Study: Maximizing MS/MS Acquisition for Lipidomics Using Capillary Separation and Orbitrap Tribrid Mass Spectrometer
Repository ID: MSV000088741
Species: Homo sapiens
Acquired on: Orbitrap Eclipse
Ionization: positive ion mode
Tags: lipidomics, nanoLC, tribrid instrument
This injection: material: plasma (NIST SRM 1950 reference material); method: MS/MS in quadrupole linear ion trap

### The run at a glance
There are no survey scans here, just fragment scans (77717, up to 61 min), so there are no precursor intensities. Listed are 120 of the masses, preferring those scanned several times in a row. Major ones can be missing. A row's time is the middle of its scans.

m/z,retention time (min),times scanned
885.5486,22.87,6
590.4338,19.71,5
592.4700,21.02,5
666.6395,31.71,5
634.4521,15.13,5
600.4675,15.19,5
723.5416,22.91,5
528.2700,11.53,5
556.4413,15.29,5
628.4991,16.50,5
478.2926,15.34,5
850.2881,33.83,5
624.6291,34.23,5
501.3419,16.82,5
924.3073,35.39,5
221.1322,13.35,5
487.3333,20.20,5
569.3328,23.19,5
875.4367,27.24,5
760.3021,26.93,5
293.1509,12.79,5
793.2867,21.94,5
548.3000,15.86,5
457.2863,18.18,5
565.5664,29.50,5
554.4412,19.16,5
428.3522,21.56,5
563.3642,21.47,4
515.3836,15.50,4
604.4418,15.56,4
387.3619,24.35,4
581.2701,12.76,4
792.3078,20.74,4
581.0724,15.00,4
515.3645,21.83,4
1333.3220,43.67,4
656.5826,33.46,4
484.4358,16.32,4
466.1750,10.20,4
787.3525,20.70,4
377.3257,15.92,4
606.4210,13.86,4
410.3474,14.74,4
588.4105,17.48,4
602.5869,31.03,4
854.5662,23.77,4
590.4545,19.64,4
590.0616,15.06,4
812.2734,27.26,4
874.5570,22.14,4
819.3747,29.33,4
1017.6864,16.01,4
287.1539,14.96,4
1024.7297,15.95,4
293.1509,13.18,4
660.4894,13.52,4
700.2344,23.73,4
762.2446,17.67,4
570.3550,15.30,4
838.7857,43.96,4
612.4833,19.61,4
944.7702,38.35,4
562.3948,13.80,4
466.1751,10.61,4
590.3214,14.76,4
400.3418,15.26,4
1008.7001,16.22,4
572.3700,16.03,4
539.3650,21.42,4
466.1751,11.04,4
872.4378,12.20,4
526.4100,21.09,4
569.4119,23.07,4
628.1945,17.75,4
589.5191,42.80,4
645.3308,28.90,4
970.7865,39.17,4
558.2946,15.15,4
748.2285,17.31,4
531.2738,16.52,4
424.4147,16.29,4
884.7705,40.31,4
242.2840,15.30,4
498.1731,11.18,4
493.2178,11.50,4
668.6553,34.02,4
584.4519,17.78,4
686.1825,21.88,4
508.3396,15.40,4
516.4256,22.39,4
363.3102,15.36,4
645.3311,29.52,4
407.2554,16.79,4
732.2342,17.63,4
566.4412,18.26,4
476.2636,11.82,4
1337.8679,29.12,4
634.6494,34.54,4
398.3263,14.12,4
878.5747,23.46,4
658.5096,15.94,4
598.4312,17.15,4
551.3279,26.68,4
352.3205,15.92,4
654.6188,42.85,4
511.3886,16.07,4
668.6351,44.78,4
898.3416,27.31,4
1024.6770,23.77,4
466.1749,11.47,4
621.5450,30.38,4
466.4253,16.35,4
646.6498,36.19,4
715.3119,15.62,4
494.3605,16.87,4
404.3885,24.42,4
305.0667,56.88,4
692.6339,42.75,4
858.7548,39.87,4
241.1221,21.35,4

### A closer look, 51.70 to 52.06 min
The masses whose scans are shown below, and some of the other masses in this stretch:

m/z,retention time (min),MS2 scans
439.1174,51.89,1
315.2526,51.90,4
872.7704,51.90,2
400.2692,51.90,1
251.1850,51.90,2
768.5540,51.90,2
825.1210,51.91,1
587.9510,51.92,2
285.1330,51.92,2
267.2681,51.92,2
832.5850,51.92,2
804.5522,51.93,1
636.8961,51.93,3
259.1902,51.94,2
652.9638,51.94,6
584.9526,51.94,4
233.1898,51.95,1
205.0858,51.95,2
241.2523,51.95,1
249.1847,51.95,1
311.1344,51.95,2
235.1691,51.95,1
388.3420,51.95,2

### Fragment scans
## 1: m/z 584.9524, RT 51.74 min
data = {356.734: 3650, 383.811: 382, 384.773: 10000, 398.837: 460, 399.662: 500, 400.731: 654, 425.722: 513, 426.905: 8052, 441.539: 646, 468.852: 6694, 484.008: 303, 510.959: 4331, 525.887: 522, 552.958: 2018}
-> Reads as inorganic or metal-containing ion. (p = 0.65)

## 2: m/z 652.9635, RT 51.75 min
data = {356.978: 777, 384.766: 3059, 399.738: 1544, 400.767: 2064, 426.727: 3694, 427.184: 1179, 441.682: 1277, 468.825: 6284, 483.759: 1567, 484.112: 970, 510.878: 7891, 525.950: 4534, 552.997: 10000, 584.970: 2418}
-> Reads as inorganic or metal-containing ion. (p = 0.65)

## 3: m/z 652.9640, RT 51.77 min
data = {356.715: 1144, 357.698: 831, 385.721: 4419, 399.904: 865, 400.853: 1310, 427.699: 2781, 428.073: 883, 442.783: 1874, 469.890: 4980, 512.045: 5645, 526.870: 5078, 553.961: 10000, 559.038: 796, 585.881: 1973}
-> Reads as inorganic or metal-containing ion. (p = 0.65)

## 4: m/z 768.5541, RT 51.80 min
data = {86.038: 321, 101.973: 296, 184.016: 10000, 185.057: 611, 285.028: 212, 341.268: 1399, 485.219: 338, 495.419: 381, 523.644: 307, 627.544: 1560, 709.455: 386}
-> Best ion formula, uncertain: C43H79NO8P+.
Peak assignments: m/z 627.544 C38H76O4P+; m/z 341.268 C20H37O4+; m/z 185.057 C5H14O5P+; m/z 184.016 C7H7NO3P+

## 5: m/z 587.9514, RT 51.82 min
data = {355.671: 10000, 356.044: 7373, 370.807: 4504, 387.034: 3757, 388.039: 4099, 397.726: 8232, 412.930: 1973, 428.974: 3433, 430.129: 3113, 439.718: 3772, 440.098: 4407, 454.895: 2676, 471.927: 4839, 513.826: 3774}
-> Reads as inorganic or metal-containing ion. (p = 0.65)

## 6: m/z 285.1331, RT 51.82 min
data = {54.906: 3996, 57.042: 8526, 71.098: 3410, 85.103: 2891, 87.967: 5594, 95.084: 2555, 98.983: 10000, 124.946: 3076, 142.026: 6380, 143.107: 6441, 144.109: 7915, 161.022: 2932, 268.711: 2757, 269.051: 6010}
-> No confident match or formula.

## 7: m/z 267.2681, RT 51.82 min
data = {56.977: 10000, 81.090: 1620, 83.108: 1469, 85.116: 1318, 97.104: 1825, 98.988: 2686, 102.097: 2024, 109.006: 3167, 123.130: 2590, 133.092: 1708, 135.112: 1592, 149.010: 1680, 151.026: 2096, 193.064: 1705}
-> Best ion formula, uncertain: C18H35O+. Some main peaks are unassigned, so the spectrum may be mixed.

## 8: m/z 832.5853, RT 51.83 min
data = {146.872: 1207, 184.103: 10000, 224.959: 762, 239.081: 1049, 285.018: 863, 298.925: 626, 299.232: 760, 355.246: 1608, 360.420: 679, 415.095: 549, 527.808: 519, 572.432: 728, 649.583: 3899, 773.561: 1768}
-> Best ion formula, uncertain: C48H83NO8P+. Some main peaks are unassigned, so the spectrum may be mixed.

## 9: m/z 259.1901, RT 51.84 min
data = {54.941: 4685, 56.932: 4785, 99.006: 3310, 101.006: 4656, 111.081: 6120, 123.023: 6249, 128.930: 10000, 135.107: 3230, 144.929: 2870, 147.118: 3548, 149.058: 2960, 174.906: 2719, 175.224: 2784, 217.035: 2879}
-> Best ion formula, uncertain: C14H27O4+. This scan alone may not settle the call. Some main peaks are unassigned, so the spectrum may be mixed.

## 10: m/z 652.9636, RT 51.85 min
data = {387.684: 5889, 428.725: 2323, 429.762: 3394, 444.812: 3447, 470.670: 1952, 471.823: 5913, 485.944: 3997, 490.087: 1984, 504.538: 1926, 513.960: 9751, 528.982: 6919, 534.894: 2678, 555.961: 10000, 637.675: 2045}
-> Reads as inorganic or metal-containing ion. (p = 0.65)

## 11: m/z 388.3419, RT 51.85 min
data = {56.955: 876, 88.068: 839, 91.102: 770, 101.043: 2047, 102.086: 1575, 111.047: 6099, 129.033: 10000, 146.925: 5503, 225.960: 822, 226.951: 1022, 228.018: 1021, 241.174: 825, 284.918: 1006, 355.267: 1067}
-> Best ion formula, uncertain: C22H46NO4+. Some main peaks are unassigned, so the spectrum may be mixed.

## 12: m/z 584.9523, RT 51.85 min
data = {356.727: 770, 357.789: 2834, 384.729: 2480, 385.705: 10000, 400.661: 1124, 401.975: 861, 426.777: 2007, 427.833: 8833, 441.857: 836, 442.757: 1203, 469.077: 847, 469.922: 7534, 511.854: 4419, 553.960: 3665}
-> Reads as inorganic or metal-containing ion. (p = 0.65)

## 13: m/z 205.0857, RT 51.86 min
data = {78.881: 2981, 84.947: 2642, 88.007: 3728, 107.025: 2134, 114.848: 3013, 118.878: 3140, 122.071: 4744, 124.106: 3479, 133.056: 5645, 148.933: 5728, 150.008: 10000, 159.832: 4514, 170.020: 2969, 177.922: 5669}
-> Unassigned.

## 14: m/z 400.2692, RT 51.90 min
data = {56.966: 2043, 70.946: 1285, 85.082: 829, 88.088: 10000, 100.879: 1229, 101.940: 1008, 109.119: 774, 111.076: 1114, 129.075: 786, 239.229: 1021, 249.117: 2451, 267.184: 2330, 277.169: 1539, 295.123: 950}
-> Best ion formula, uncertain: C21H38NO6+.

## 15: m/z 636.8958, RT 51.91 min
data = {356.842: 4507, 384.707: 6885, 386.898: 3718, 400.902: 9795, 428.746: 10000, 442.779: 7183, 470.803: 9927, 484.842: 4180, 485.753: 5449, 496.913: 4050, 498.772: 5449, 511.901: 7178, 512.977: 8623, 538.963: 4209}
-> Reads as inorganic or metal-containing ion. (p = 0.65)

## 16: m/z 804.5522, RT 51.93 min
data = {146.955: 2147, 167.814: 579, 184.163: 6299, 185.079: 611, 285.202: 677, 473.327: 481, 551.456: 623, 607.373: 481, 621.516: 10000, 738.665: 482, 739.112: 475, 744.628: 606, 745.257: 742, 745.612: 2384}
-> Best ion formula, uncertain: C44H80NNaO8P+. This scan alone may not settle the call.

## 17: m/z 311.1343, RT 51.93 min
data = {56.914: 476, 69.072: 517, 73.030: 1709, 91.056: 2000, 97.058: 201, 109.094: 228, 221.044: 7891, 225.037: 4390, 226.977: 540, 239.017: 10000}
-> Reads as siloxane background ion. This scan alone may not settle the call. (p = 0.93)

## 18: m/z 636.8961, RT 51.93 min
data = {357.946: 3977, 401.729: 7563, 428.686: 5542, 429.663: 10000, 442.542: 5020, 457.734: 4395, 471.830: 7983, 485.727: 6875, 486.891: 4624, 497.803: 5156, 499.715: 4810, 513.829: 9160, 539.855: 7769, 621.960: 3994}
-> Reads as inorganic or metal-containing ion. (p = 0.65)

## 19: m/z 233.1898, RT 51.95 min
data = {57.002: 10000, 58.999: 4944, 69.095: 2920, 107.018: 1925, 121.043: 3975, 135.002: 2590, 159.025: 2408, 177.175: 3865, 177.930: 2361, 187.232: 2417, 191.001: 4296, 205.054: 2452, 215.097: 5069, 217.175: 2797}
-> No confident match or formula.

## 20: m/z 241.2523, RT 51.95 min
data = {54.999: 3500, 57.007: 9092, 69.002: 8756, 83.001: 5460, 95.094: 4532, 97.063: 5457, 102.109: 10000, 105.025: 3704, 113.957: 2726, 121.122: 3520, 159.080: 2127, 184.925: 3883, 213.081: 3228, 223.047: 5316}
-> Best ion formula, uncertain: C16H33O+. This scan alone may not settle the call. Some main peaks are unassigned, so the spectrum may be mixed.

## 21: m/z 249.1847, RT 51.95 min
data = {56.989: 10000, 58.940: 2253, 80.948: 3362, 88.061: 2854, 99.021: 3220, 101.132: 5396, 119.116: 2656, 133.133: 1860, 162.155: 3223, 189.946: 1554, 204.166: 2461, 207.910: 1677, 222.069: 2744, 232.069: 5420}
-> No confident match or formula.

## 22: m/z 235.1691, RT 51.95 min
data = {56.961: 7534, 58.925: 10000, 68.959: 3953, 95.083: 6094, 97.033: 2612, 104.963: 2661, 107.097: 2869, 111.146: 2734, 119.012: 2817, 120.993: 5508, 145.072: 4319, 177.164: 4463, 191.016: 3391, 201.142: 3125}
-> Best ion formula, uncertain: C15H23O2+. Some main peaks are unassigned, so the spectrum may be mixed.

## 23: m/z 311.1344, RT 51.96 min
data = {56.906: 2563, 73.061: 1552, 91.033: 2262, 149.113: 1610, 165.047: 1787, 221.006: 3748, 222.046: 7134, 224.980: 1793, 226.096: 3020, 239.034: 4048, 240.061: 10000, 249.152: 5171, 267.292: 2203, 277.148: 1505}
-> Reads as siloxane background ion. This scan alone may not settle the call. (p = 0.93)

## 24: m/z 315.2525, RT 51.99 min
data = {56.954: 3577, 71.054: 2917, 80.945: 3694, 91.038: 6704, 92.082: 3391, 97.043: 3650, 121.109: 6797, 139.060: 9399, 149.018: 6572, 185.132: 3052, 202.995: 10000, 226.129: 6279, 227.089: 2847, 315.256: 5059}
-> Unknown.

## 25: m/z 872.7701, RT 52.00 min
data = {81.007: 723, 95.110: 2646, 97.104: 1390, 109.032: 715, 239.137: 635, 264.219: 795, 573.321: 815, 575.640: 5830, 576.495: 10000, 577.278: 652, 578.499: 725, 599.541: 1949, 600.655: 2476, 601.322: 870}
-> The ion is C55H102NO6+. (p = 0.94).
Peak assignments: m/z 576.495 C36H66NO4+

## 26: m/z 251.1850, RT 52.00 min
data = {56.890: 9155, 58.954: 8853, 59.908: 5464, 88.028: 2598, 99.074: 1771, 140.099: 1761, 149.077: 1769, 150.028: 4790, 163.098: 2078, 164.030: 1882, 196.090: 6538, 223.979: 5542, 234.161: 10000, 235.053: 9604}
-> Unassigned.

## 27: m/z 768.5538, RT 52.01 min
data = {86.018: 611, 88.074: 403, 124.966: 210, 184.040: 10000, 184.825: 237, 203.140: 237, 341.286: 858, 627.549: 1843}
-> Best ion formula, uncertain: C43H79NO8P+.

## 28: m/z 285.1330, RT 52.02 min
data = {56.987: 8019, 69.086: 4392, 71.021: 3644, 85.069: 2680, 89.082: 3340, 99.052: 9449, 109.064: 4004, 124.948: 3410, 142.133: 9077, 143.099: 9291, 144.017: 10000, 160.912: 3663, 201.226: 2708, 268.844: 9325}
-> Not annotated.

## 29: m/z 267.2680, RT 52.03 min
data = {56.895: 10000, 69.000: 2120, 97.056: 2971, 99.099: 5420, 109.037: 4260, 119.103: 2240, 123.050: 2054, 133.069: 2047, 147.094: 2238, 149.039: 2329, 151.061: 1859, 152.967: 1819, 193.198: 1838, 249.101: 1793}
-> Unassigned.

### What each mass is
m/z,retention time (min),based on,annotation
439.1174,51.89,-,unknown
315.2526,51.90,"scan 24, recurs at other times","unknown (perhaps background, or a peak's tail)"
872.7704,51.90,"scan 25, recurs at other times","C55H102NO6+ (perhaps background, or a peak's tail)"
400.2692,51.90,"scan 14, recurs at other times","tentatively C21H38NO6+ (perhaps background, or a peak's tail)"
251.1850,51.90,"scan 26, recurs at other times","unknown (perhaps background, or a peak's tail)"
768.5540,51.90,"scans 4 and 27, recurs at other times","tentatively C43H79NO8P+ (perhaps background, or a peak's tail)"
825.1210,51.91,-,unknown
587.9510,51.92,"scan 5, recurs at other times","probably an inorganic or metal-containing ion (perhaps background, or a peak's tail)"
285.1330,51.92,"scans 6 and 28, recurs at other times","unknown (perhaps background, or a peak's tail)"
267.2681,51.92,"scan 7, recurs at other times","tentatively C18H35O+ (the spectrum may be mixed) (perhaps background, or a peak's tail)"
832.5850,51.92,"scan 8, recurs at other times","tentatively C48H83NO8P+ (the spectrum may be mixed) (perhaps background, or a peak's tail)"
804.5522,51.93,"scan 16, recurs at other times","tentatively C44H80NNaO8P+ (perhaps background, or a peak's tail)"
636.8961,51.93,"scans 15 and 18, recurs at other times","probably an inorganic or metal-containing ion (perhaps background, or a peak's tail)"
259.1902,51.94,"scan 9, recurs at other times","tentatively C14H27O4+ (the spectrum may be mixed) (perhaps background, or a peak's tail)"
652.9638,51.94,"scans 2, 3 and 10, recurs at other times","probably an inorganic or metal-containing ion (perhaps background, or a peak's tail)"
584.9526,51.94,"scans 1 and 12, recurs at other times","probably an inorganic or metal-containing ion (perhaps background, or a peak's tail)"
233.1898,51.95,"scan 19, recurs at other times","unknown (perhaps background, or a peak's tail)"
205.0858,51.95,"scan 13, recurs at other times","unknown (perhaps background, or a peak's tail)"
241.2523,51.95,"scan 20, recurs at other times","tentatively C16H33O+ (the spectrum may be mixed) (perhaps background, or a peak's tail)"
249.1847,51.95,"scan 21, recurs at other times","unknown (perhaps background, or a peak's tail)"
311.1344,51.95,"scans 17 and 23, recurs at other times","probably a siloxane background ion (perhaps background, or a peak's tail)"
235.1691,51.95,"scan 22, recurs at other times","tentatively C15H23O2+ (the spectrum may be mixed) (perhaps background, or a peak's tail)"
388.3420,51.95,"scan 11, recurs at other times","tentatively C22H46NO4+ (the spectrum may be mixed) (perhaps background, or a peak's tail)"